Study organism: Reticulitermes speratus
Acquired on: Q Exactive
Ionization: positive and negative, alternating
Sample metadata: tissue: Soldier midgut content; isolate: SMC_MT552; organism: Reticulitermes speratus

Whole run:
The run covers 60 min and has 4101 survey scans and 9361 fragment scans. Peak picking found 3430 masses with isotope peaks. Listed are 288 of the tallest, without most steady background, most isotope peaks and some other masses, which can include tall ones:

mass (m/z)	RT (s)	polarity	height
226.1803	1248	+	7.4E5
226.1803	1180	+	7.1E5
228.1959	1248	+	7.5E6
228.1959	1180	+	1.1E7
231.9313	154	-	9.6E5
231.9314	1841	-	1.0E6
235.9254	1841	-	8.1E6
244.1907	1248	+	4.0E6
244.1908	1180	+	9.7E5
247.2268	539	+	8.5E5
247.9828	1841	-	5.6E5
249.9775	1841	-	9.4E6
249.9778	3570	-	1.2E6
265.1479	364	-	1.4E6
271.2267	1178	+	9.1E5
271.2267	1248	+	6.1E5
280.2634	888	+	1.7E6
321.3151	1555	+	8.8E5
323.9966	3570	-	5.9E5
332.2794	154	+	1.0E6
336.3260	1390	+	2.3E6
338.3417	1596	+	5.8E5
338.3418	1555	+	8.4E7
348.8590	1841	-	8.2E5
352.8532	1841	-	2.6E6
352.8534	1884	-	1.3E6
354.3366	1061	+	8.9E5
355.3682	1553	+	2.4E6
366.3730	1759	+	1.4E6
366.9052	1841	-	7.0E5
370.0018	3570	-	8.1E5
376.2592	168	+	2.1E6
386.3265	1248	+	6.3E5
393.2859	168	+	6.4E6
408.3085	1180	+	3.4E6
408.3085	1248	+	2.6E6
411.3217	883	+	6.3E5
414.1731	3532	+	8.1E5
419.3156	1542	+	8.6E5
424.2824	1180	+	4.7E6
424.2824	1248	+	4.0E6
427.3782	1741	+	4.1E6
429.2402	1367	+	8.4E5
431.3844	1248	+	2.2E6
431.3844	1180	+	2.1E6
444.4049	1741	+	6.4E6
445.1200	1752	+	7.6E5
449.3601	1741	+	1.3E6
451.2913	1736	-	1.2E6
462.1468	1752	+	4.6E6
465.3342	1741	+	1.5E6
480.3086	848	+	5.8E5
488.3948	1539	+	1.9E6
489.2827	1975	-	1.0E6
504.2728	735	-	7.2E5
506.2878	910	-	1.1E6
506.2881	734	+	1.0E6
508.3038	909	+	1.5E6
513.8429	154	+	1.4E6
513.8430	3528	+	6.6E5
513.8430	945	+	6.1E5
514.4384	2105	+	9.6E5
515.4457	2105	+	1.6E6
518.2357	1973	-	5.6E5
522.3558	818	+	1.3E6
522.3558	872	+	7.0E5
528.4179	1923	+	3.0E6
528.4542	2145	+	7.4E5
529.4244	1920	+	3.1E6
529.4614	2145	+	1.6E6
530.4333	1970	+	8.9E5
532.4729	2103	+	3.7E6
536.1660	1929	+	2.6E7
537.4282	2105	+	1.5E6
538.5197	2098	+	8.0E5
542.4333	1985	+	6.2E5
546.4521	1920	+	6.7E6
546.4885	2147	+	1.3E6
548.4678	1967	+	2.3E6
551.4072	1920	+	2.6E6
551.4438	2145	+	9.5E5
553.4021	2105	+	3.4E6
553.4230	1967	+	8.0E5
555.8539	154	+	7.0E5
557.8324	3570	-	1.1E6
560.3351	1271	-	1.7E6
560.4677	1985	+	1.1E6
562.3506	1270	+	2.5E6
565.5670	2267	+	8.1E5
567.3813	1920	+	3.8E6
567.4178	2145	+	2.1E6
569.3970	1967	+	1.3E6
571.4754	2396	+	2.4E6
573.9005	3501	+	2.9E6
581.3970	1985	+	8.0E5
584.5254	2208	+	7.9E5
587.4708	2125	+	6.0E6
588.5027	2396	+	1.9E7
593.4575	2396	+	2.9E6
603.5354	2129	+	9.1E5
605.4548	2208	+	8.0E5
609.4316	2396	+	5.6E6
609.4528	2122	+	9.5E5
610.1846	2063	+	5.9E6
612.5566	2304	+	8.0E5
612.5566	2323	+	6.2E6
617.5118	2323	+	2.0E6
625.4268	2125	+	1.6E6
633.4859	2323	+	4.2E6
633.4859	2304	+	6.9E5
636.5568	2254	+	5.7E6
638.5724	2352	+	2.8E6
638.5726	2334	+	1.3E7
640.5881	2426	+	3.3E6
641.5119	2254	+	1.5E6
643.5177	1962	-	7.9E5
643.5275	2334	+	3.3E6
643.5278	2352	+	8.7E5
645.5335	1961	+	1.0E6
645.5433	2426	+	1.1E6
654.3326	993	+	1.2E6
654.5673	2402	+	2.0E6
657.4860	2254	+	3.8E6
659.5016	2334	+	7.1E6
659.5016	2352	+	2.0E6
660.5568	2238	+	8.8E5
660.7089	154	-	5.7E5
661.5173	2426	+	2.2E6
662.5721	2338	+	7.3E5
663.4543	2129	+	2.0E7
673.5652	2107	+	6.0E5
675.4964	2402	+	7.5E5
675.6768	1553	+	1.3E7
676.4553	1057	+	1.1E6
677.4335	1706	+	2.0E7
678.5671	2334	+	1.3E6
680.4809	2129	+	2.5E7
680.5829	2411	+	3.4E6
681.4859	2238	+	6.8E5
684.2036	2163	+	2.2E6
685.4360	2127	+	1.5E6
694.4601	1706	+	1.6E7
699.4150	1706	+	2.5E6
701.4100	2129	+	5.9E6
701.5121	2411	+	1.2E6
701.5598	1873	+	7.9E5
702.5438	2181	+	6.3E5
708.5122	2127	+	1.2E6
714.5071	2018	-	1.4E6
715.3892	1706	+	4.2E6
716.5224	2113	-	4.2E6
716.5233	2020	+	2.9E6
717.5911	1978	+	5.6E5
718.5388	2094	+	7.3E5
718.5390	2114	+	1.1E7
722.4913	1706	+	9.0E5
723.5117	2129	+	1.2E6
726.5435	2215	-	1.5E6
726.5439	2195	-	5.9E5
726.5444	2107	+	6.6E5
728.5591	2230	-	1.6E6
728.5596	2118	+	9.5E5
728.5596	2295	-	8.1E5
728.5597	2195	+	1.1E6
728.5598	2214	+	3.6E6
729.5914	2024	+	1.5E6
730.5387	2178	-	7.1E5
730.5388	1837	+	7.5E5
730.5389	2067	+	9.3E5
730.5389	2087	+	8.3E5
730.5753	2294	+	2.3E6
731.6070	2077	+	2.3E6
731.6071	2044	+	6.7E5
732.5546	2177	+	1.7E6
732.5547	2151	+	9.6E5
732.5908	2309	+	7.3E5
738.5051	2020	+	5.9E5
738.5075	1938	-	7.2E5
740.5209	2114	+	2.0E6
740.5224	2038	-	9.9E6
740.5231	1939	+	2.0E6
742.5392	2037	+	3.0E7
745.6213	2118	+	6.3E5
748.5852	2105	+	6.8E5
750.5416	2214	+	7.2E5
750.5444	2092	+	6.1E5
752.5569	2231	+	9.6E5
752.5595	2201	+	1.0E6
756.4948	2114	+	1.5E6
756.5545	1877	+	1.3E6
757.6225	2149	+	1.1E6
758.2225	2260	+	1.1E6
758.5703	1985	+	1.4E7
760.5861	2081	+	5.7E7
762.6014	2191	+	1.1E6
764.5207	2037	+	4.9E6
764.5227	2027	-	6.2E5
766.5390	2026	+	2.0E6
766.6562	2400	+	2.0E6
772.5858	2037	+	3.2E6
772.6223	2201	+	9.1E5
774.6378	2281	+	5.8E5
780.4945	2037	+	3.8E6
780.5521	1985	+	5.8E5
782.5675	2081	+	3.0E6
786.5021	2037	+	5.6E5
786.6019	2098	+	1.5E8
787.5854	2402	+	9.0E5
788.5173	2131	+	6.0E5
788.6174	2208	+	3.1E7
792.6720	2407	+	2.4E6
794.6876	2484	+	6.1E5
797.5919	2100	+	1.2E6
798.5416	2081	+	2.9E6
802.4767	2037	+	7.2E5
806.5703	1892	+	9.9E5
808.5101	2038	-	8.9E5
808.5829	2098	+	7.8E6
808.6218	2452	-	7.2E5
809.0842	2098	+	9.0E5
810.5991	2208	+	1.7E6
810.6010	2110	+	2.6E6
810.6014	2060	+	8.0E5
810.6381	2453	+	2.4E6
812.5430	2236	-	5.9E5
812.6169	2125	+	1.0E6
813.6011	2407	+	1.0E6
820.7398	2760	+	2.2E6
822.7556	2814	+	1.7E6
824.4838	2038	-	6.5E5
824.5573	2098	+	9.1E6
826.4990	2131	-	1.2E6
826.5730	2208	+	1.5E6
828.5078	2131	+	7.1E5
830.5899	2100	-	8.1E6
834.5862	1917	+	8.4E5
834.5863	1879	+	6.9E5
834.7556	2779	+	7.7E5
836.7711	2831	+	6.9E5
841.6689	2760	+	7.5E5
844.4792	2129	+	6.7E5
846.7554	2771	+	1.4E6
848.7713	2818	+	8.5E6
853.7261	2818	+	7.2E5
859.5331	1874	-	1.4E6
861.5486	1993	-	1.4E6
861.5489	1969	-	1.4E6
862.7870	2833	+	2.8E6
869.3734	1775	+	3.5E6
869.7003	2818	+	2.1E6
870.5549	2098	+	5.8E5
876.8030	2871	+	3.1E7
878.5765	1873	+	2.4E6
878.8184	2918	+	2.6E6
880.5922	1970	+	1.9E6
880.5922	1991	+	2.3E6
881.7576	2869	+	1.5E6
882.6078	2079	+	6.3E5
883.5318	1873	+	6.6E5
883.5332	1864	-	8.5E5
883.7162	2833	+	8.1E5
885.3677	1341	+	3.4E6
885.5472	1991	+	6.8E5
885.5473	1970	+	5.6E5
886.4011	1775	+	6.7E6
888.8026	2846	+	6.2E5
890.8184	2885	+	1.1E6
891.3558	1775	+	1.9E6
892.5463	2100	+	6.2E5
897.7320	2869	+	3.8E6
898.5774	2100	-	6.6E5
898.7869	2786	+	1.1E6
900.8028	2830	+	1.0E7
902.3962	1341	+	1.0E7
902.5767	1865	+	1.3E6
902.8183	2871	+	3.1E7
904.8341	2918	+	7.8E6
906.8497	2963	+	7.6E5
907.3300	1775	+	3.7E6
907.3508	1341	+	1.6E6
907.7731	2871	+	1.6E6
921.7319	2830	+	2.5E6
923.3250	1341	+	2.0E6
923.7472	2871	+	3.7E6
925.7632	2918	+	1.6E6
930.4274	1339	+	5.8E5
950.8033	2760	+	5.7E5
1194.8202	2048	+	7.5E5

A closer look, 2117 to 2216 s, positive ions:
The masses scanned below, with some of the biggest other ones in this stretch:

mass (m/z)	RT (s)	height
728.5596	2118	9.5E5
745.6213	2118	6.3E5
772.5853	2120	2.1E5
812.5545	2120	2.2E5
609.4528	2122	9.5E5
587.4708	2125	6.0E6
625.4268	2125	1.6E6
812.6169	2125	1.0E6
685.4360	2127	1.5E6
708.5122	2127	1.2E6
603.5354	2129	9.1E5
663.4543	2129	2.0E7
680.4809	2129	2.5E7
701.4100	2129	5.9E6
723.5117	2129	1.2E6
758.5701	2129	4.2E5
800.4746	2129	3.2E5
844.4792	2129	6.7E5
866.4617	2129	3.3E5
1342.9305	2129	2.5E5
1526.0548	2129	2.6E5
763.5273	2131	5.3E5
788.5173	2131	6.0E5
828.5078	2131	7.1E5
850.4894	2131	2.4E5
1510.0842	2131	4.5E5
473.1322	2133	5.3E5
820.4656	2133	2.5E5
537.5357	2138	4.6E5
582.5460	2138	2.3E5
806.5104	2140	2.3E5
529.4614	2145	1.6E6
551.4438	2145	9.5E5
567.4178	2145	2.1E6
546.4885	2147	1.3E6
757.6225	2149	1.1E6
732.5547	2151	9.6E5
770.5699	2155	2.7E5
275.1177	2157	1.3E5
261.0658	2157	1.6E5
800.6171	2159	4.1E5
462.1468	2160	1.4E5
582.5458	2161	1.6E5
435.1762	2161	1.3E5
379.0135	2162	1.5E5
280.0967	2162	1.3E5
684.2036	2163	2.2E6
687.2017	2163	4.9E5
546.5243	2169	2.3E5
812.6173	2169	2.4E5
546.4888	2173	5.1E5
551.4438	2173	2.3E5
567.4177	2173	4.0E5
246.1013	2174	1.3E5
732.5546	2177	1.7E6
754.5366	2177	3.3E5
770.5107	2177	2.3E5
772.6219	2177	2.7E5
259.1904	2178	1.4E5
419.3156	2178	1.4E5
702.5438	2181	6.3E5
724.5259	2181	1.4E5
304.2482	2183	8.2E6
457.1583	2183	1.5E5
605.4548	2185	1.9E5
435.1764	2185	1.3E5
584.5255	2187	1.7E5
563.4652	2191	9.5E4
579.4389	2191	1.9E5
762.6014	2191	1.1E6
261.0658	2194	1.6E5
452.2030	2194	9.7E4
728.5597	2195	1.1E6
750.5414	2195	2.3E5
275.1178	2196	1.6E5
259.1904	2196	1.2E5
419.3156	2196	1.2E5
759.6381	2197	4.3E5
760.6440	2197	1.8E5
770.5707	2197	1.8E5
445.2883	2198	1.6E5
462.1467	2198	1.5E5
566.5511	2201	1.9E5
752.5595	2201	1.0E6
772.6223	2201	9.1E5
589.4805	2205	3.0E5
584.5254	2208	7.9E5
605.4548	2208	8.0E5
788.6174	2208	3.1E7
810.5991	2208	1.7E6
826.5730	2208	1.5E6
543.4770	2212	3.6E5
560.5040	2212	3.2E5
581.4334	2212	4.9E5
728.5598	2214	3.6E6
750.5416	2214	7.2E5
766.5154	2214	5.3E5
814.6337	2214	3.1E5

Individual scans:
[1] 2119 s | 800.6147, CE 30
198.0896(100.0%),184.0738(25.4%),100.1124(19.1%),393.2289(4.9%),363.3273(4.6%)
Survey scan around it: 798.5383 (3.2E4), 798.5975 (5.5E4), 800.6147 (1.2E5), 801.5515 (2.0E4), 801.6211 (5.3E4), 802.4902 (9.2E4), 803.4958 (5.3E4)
Assigned ions: 363.3273 C24H43O2+, 198.0896 C6H17NO4P+, 184.0738 C5H15NO4P+, 100.1124 C6H14N+. [M]+ of C45H87NO8P; a weak lead is CCCCCCCCC=CCCCCCCCC(=O)OCC(COP(=O)(OC)OCC[N+](C)(C)C)OC(=O)CCCCCCCC=CCCCCCCCC or something close to it.

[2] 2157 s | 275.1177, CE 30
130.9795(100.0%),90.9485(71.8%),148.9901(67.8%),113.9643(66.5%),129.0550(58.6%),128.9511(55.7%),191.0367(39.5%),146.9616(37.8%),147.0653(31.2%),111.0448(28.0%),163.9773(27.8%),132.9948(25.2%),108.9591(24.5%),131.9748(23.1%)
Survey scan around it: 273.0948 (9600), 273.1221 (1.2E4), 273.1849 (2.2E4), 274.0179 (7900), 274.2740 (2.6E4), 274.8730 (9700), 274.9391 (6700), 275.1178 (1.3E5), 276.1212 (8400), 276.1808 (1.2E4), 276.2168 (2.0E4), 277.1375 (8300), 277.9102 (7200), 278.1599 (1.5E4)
Likely iron adduct ion: FeC11H25NO3+.

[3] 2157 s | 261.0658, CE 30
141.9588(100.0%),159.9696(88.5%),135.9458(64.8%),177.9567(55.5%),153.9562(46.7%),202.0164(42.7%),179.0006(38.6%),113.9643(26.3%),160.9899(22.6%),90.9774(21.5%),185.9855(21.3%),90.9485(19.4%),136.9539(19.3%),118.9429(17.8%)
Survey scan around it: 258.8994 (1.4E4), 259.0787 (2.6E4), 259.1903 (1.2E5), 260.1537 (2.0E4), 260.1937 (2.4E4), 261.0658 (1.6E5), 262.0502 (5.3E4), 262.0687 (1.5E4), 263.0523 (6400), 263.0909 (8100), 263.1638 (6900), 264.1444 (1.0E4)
Likely iron adduct ion: FeC9H19NO4+.

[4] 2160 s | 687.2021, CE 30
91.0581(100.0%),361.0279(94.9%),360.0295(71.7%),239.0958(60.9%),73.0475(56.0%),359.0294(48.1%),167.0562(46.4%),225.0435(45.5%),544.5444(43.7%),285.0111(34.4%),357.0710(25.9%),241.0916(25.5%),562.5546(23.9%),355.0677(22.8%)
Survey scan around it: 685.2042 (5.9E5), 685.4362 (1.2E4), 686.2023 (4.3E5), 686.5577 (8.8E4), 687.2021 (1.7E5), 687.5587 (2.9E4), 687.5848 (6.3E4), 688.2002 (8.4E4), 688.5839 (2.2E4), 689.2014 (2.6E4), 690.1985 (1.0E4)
Reads as siloxane background ion. The spectrum may be mixed.

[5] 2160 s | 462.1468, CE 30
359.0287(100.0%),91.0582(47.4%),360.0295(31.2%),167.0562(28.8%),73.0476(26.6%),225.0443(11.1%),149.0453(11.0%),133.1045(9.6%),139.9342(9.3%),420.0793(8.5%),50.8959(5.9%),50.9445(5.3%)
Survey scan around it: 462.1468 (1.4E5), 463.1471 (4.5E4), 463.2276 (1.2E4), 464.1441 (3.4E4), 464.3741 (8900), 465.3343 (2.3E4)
Reads as siloxane background ion.

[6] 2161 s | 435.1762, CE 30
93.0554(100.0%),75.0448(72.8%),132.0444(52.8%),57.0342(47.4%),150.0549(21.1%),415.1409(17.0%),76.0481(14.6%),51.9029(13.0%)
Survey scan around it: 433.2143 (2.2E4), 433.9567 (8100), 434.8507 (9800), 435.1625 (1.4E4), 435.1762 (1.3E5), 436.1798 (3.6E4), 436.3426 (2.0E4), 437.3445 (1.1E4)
Assigned ions: 150.0549 C8H8NO2+, 132.0444 C8H6NO+, 93.0554 C3H9O3+, 75.0448 C3H7O2+, 57.0342 C3H5O+. Best ion formula, uncertain: C21H27N2O8+.
Chance of each structure for C21H26N2O8 [M+H]+: O=C(Nc1ccc(Cc2ccc(NC(=O)OCC(O)CO)cc2)cc1)OCC(O)CO (in silico) (0.18); not listed (0.82)

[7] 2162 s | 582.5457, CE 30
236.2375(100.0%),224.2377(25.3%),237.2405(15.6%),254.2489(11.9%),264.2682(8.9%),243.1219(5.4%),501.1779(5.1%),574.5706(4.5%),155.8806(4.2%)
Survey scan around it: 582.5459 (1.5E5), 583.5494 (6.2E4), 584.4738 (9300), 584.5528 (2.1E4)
Assigned product ions: 254.2489 C16H32NO+, 236.2375 C16H30N+, 224.2377 C15H30N+. Likely formula C36H71NO4 ([M+H]+, ion C36H72NO4+). Class: Sphingolipids.

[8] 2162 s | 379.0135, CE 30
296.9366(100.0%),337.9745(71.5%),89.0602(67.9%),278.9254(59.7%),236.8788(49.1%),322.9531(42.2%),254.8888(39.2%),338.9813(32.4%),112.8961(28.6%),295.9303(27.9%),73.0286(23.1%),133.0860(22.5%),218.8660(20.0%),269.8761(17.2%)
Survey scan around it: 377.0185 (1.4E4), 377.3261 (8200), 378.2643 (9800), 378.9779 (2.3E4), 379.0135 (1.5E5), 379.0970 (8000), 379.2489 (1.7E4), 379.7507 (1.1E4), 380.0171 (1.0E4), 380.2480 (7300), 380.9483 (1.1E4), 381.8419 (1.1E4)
Reads as inorganic or metal-containing ion.

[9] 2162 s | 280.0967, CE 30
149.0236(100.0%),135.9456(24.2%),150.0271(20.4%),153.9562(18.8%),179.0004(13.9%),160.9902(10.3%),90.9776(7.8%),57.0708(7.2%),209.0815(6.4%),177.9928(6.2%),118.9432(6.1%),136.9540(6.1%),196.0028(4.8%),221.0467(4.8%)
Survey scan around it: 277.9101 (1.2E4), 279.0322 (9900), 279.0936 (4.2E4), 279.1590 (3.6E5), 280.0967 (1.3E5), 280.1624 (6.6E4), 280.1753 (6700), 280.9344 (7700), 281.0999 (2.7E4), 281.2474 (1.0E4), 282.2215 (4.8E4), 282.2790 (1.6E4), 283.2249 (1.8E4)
Ranked ion formulas (unconfirmed): C17H14NO3+, score 0.39. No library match.

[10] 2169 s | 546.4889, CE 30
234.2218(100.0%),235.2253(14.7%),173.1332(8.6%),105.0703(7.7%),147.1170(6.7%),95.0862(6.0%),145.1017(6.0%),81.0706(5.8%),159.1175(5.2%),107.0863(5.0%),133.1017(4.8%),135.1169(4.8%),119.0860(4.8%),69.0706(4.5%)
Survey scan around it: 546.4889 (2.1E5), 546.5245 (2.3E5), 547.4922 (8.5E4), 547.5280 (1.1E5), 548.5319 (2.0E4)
Ranked ion formulas (unconfirmed): C35H64NO3+, score 0.66. If C35H64NO3+: fragment formulas: 234.2218 C16H28N+, 173.1332 C13H17+, 105.0703 C8H9+. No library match. The spectrum may be mixed.

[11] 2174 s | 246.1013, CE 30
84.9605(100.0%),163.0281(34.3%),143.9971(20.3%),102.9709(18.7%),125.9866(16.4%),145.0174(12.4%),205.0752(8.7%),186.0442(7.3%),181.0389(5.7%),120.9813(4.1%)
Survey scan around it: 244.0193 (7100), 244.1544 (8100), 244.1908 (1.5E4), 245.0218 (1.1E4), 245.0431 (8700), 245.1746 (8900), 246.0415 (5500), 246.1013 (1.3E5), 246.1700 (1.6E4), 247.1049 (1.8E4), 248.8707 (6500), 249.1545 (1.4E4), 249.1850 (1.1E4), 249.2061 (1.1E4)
Likely calcium adduct ion: CaC9H20NO4+.

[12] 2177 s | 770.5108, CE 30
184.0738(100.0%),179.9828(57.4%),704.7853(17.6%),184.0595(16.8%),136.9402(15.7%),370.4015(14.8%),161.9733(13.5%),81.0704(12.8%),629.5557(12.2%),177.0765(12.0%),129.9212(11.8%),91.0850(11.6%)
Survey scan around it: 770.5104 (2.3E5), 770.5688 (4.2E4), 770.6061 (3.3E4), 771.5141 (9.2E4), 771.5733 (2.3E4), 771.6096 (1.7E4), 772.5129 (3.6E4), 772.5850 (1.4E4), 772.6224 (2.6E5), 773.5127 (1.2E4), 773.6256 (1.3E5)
Tentatively the lipid PE 35:1 (C40H78NO8P, [M+K]+). This ion alone may not settle the call.

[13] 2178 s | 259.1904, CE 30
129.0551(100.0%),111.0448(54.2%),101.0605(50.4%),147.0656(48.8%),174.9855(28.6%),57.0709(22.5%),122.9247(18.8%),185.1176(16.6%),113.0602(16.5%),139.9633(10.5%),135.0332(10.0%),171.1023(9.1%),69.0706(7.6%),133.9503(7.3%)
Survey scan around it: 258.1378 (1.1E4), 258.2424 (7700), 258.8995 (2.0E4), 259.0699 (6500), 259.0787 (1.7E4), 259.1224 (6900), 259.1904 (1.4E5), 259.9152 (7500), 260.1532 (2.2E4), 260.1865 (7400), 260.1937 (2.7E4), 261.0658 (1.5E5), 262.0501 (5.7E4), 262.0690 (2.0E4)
Assigned ions: 129.0551 C6H9O3+, 111.0448 C6H7O2+, 101.0605 C5H9O2+. Tentatively dibutyladipate, CCCCOC(=O)CCCCC(=O)OCCCC (C14H26O4, [M+H]+). Class: Fatty Acyls.
Chance of each structure for C14H26O4 [M+H]+: dibutyladipate, CCCCOC(=O)CCCCC(=O)OCCCC (0.55); Diisobutyl adipate, CC(C)COC(=O)CCCCC(=O)OCC(C)C (0.19); not listed (0.26)

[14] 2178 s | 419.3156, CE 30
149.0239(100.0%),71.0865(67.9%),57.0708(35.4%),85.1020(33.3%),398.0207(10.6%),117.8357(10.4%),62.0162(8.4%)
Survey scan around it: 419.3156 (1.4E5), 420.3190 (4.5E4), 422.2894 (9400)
Assigned ions: 149.0239 C8H5O3+, 71.0865 C5H11+, 57.0708 C4H9+. Likely formula C26H42O4 ([M+H]+, ion C26H43O4+).

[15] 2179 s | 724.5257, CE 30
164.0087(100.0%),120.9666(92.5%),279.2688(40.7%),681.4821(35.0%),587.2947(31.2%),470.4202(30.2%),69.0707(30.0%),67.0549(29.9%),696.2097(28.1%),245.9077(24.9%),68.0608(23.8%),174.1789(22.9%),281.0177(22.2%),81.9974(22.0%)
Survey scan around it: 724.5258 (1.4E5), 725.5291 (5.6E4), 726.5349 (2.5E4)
Ion formula C39H76NNaO7P+; adduct and structure open. This ion alone may not settle the call.

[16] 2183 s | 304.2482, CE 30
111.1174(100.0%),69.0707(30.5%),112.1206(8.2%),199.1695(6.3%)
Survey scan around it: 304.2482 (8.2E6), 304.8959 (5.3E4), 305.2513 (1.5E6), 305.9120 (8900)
Assigned product ions: 199.1695 C12H23O2+, 111.1174 C8H15+, 69.0707 C5H9+. [M+NH4]+ of C16H30O4, probably 2,2,4-Trimethyl-1,3-pentadienol diisobutyrate, CC(C)C(=O)OCC(C)(C)C(OC(=O)C(C)C)C(C)C.
Chance of each structure for C16H30O4 [M+NH4]+: 2,2,4-Trimethyl-1,3-pentadienol diisobutyrate, CC(C)C(=O)OCC(C)(C)C(OC(=O)C(C)C)C(C)C (0.87); (3-butanoyloxy-2,2,4-trimethylpentyl) butanoate, CCCC(=O)OCC(C)(C)C(OC(=O)CCC)C(C)C (0.04); not listed (0.09)

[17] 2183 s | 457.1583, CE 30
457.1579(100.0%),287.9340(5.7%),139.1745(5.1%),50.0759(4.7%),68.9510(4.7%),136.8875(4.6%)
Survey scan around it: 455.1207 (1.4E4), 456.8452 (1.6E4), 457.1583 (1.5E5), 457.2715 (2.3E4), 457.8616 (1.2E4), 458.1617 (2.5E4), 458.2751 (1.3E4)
Best ion formula, uncertain: C21H26N2NaO8+. This ion alone may not settle the call.

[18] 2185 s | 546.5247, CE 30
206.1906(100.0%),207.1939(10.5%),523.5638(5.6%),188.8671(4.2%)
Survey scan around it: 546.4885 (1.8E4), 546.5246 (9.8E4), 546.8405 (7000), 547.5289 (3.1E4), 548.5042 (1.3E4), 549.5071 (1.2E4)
Tentatively the lipid Cer 36:2;O2 (C36H69NO3, [M+H-H2O]+).

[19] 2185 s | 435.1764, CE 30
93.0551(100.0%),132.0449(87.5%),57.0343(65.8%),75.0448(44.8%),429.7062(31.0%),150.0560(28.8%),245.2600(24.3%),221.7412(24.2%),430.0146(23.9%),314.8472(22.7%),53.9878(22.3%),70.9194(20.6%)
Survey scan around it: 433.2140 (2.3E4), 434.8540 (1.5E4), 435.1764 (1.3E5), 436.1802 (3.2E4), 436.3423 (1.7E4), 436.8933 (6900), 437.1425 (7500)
Assigned ions: 132.0449 C8H6NO+, 93.0551 C3H9O3+, 75.0448 C3H7O2+, 57.0343 C3H5O+. Best ion formula, uncertain: C21H27N2O8+.
Chance of each structure for C21H26N2O8 [M+H]+: O=C(Nc1ccc(Cc2ccc(NC(=O)OCC(O)CO)cc2)cc1)OCC(O)CO (in silico) (0.18); not listed (0.82)

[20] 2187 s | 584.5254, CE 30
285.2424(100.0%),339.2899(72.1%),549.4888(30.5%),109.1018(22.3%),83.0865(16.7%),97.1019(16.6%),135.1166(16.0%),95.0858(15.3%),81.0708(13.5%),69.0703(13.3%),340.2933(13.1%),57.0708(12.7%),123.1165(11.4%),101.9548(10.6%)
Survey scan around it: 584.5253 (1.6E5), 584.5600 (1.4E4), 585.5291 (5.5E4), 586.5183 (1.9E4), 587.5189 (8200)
diacylglycerol; DG 14:0_18:1; C35H66O5; [M+NH4]+.

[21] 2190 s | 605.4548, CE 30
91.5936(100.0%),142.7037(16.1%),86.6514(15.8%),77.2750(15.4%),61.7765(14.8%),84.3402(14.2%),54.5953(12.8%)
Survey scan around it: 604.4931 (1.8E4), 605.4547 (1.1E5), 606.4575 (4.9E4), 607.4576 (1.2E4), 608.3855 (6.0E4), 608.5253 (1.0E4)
Elutes with scan 20, and together they fit one molecule, C35H66O5, as [M+NH4]+ there and [M+K]+ here. The ion is then C35H66KO5+.

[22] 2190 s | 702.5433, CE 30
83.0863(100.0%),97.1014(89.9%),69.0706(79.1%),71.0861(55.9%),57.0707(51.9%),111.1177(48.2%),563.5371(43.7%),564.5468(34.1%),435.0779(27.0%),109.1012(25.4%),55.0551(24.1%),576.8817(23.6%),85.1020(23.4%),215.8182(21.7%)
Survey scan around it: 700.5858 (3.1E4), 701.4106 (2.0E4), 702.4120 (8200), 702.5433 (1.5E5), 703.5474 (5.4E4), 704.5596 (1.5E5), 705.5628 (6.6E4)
Assigned ions: 97.1014 C7H13+, 83.0863 C6H11+. Best ion formula, uncertain: C39H77NO7P+.

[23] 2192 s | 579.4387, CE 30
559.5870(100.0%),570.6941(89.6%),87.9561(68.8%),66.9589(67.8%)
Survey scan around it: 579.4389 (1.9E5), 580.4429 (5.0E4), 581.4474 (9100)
Ion formula C33H64KO5+; adduct and structure open. This ion alone may not settle the call. Some main peaks are unassigned, so the spectrum may be mixed.

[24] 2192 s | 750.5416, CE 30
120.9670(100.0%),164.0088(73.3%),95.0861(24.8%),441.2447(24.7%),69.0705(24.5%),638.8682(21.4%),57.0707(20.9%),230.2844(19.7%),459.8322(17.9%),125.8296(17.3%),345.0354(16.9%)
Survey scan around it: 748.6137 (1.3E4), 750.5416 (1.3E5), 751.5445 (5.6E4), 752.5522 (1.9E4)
Peaks explained: 164.0088 C2H8NNaO4P+, 95.0861 C7H11+, 69.0705 C5H9+. Best ion formula, uncertain: C41H78NNaO7P+. Some main peaks are unassigned, so the spectrum may be mixed.

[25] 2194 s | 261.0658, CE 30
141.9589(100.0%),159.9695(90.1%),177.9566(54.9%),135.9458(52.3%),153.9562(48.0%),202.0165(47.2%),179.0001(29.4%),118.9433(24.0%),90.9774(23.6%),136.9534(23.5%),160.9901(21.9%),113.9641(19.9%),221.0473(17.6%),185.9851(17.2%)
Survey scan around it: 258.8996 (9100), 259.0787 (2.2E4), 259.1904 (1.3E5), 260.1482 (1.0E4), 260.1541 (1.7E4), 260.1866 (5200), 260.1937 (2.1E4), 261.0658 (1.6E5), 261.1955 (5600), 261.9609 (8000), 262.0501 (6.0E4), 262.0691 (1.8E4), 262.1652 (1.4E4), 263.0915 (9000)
Likely iron adduct ion: FeC9H19NO4+.

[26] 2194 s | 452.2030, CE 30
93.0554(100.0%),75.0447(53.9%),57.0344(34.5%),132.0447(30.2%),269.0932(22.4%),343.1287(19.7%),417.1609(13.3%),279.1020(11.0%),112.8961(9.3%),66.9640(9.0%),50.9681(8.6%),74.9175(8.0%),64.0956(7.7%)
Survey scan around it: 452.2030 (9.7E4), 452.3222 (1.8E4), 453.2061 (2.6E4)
Assigned product ions: 93.0554 C3H9O3+, 75.0447 C3H7O2+. Likely formula C21H26N2O8 ([M+NH4]+, ion C21H30N3O8+). Class: Benzene and substituted derivatives.
Chance of each structure for C21H26N2O8 [M+NH4]+: O=C(Nc1ccc(Cc2ccc(NC(=O)OCC(O)CO)cc2)cc1)OCC(O)CO (in silico) (0.21); O=C(Nc1ccc(Cc2ccc(NC(=O)OC(CO)CO)cc2)cc1)OC(CO)CO (0.06); not listed (0.73)

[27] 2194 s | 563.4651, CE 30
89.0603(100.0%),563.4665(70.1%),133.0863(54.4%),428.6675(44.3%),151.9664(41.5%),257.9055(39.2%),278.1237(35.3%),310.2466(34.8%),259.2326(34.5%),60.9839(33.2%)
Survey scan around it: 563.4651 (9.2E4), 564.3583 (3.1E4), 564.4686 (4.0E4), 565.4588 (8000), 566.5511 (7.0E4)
Ion formula C33H64NaO5+; adduct and structure open. This ion alone may not settle the call.

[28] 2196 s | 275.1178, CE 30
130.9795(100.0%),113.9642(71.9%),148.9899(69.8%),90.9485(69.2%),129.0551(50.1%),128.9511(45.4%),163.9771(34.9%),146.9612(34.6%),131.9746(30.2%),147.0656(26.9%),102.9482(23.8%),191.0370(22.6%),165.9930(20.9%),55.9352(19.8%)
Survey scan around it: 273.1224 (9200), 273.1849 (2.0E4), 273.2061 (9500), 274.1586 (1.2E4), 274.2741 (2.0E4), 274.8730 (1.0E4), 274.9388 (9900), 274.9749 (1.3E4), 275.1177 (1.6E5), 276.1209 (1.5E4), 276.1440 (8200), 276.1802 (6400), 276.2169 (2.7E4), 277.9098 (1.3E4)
Likely iron adduct ion: FeC11H25NO3+.

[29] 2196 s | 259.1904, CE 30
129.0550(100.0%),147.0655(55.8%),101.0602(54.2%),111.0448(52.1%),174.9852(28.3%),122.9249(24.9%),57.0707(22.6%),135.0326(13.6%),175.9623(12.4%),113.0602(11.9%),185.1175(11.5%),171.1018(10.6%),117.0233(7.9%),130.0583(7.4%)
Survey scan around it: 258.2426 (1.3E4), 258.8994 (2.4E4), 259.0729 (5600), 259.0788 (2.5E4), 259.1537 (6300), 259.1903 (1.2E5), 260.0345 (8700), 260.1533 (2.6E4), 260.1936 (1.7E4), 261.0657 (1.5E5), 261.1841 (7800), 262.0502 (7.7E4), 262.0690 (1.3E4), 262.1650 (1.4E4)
Assigned product ions: 147.0655 C6H11O4+, 129.0550 C6H9O3+, 101.0602 C5H9O2+. Tentatively dibutyladipate, CCCCOC(=O)CCCCC(=O)OCCCC (C14H26O4, [M+H]+).
Chance of each structure for C14H26O4 [M+H]+: dibutyladipate, CCCCOC(=O)CCCCC(=O)OCCCC (0.54); Diisobutyl adipate, CC(C)COC(=O)CCCCC(=O)OCC(C)C (0.19); not listed (0.27)

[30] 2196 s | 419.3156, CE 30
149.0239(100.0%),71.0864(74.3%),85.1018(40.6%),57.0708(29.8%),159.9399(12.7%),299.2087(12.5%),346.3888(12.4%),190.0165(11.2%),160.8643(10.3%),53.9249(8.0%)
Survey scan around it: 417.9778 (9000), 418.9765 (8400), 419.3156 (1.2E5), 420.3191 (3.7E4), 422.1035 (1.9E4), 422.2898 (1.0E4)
Fragments: 149.0239 C8H5O3+, 85.1018 C6H13+, 71.0864 C5H11+, 57.0708 C4H9+. Likely formula C26H42O4 ([M+H]+, ion C26H43O4+). Class: Benzene and substituted derivatives.

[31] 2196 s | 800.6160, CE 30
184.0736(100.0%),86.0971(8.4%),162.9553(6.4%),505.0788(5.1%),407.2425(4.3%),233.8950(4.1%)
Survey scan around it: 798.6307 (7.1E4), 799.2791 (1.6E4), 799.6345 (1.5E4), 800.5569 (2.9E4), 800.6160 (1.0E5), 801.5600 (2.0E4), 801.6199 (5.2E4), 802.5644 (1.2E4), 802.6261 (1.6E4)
Peaks explained: 184.0736 C5H15NO4P+, 86.0971 C5H12N+. Ion formula C45H87NO8P+; adduct and structure open. Class: Glycerophospholipids.

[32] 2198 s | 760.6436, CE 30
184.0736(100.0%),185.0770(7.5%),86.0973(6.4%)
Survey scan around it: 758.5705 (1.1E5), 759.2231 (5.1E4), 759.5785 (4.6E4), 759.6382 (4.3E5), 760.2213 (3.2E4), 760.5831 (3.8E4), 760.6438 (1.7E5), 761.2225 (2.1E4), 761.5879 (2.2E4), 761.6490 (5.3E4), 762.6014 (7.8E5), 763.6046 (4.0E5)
[M+H]+ of SM 38:1;O2, C43H87N2O6P. The selected precursor is its M+1 isotope peak.

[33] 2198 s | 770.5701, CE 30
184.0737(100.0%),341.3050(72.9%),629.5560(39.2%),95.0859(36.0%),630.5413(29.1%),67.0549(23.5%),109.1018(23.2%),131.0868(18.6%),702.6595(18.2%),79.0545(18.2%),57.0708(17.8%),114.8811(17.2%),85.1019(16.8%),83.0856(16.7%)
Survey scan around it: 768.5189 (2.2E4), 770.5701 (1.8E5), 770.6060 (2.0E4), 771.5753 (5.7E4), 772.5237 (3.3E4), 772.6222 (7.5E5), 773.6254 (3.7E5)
Assigned product ions: 184.0737 C5H15NO4P+, 95.0859 C7H11+. Ion formula C43H81NO8P+; adduct and structure open.

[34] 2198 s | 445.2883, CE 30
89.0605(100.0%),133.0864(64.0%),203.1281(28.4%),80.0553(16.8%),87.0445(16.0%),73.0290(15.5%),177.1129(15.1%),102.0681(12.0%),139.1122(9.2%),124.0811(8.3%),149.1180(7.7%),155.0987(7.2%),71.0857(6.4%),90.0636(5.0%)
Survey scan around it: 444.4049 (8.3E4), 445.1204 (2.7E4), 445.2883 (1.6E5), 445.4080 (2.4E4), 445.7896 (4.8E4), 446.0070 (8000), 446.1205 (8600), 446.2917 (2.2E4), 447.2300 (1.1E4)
No confident formula. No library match.

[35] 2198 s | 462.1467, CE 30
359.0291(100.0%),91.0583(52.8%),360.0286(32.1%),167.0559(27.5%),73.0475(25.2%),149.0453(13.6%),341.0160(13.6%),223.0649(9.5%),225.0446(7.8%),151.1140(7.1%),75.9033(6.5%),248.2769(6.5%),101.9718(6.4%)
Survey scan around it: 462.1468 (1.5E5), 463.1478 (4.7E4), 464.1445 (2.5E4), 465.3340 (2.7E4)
Reads as siloxane background ion.

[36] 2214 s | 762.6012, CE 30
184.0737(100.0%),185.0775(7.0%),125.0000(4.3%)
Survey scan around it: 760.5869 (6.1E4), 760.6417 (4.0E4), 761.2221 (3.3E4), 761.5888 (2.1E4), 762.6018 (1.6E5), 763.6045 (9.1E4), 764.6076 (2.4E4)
Fragment formulas: 184.0737 C5H15NO4P+, 125.0000 C2H6O4P+. [M+H]+ of PC 34:0, C42H84NO8P (rule-based lipid annotation).

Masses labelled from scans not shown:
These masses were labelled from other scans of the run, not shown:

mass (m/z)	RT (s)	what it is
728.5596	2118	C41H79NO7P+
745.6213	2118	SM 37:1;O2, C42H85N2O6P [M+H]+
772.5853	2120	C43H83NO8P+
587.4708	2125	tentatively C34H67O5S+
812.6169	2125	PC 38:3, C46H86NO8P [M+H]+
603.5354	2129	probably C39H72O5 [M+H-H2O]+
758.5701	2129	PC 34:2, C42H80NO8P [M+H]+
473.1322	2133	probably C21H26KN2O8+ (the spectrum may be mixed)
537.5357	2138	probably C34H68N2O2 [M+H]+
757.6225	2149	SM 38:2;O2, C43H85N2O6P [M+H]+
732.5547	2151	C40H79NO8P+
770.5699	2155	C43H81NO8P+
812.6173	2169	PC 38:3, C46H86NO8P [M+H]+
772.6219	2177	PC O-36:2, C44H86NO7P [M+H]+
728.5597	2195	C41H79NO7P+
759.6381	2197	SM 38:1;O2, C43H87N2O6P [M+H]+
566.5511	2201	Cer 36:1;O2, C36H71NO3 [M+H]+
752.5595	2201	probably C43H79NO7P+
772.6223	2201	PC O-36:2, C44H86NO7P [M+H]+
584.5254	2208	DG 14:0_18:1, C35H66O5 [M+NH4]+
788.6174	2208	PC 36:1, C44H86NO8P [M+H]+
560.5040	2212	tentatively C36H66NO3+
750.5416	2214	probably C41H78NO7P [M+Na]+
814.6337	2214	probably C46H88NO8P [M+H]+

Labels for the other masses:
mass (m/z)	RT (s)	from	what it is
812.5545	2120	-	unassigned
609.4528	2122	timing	probably [M+Na]+ of the molecule that gives 587.4708 (tentatively C34H66O5S)
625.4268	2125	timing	probably [M+K]+ of the molecule that gives 587.4708 (tentatively C34H66O5S)
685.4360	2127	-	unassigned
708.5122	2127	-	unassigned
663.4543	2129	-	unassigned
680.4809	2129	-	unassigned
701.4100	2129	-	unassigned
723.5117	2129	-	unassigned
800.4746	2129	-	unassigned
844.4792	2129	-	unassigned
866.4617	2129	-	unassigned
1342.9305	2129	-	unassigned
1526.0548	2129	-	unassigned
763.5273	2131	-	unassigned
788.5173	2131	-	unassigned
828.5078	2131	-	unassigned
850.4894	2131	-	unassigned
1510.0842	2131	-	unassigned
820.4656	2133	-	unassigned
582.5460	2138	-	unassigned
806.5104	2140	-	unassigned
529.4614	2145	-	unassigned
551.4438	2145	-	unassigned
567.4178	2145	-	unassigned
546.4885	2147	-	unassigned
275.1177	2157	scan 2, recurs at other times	probably an iron adduct ion (perhaps background, or a peak's tail)
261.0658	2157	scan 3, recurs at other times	probably an iron adduct ion (perhaps background, or a peak's tail)
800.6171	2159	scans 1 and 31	tentatively CCCCCCCCC=CCCCCCCCC(=O)OCC(COP(=O)(OC)OCC[N+](C)(C)C)OC(=O)CCCCCCCC=CCCCCCCCC or an isomer, C45H87NO8P [M]+
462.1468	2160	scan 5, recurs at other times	probably a siloxane background ion (perhaps background, or a peak's tail)
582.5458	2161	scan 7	probably C36H71NO4 [M+H]+
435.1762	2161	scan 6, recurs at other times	tentatively C21H27N2O8+ (perhaps background, or a peak's tail)
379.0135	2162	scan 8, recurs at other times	probably an inorganic or metal-containing ion (perhaps background, or a peak's tail)
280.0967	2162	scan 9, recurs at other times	unassigned (perhaps background, or a peak's tail)
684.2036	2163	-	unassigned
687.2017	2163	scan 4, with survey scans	probably an isotope peak of 684.2036
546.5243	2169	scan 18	tentatively Cer 36:2;O2, C36H69NO3 [M+H-H2O]+
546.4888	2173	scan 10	unassigned
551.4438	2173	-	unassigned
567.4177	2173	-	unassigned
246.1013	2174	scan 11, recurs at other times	probably a calcium adduct ion (perhaps background, or a peak's tail)
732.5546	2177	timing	probably [M+H]+ of the molecule that gives 770.5107 (tentatively PE 35:1)
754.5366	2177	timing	probably [M+Na]+ of the molecule that gives 770.5107 (tentatively PE 35:1)
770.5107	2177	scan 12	tentatively PE 35:1, C40H78NO8P [M+K]+
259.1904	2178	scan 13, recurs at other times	tentatively dibutyladipate, C14H26O4 [M+H]+, usually a lab contaminant (perhaps background, or a peak's tail)
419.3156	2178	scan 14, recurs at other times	probably C26H42O4 [M+H]+ (perhaps background, or a peak's tail)
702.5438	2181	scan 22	tentatively C39H77NO7P+
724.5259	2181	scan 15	probably C39H76NNaO7P+
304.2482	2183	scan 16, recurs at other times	likely 2,2,4-Trimethyl-1,3-pentadienol diisobutyrate, C16H30O4 [M+NH4]+, usually a lab contaminant (perhaps background, or a peak's tail)
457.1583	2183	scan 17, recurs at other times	tentatively C21H26N2NaO8+ (perhaps background, or a peak's tail)
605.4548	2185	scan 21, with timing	probably [M+K]+ of the molecule that gives 584.5255 (DG 14:0_18:1)
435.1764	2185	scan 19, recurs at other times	tentatively C21H27N2O8+ (perhaps background, or a peak's tail)
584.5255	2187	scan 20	DG 14:0_18:1, C35H66O5 [M+NH4]+
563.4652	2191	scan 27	probably C33H64NaO5+
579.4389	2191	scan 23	probably C33H64KO5+ (the spectrum may be mixed)
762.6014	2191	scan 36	PC 34:0, C42H84NO8P [M+H]+
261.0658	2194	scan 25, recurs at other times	probably an iron adduct ion (perhaps background, or a peak's tail)
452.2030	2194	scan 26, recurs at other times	probably C21H26N2O8 [M+NH4]+ (perhaps background, or a peak's tail)
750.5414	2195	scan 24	tentatively C41H78NNaO7P+ (the spectrum may be mixed)
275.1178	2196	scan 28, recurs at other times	probably an iron adduct ion (perhaps background, or a peak's tail)
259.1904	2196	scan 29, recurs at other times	tentatively dibutyladipate, C14H26O4 [M+H]+, usually a lab contaminant (perhaps background, or a peak's tail)
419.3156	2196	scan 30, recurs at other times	probably C26H42O4 [M+H]+ (perhaps background, or a peak's tail)
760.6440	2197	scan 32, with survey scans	probably an isotope peak of 759.6381
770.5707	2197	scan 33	C43H81NO8P+
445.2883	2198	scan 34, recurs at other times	unassigned (perhaps background, or a peak's tail)
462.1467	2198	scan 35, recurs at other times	probably a siloxane background ion (perhaps background, or a peak's tail)
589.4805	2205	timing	probably [M+Na]+ of the molecule that gives 584.5254 (DG 14:0_18:1)
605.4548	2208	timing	probably [M+K]+ of the molecule that gives 584.5254 (DG 14:0_18:1)
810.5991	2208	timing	probably [M+Na]+ of the molecule that gives 788.6174 (PC 36:1)
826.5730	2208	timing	probably [M+K]+ of the molecule that gives 788.6174 (PC 36:1)
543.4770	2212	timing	probably [M+H]+ of the molecule that gives 560.5040 (tentatively C36H62O3)
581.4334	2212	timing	probably [M+K]+ of the molecule that gives 560.5040 (tentatively C36H62O3)
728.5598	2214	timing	probably [M+H]+ of the molecule that gives 750.5416 (C41H78NO7P)
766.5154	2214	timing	probably [M+K]+ of the molecule that gives 750.5416 (C41H78NO7P)

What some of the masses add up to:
- At 2125 s, 3 masses probably come from one molecule, C34H66O5S: 587.4708 [M+H]+, 609.4528 [M+Na]+ and 625.4268 [M+K]+.
- At 2177 s, 3 masses probably come from one molecule, tentatively PE 35:1 (C40H78NO8P): 770.5107 [M+K]+, 732.5546 [M+H]+ and 754.5366 [M+Na]+.
- At 2187 s, 2 masses probably come from one molecule, DG 14:0_18:1 (C35H66O5): 584.5255 [M+NH4]+ and 605.4548 [M+K]+.
- At 2208 s, 3 masses probably come from one molecule, PC 36:1 (C44H86NO8P): 788.6174 [M+H]+, 810.5991 [M+Na]+ and 826.5730 [M+K]+.
- At 2208 s, 3 masses probably come from one molecule, DG 14:0_18:1 (C35H66O5): 584.5254 [M+NH4]+, 589.4805 [M+Na]+ and 605.4548 [M+K]+.
- At 2212 s, 3 masses probably come from one molecule, C36H62O3: 560.5040 [M+NH4]+, 543.4770 [M+H]+ and 581.4334 [M+K]+.
- At 2214 s, 3 masses probably come from one molecule, C41H78NO7P: 750.5416 [M+Na]+, 728.5598 [M+H]+ and 766.5154 [M+K]+.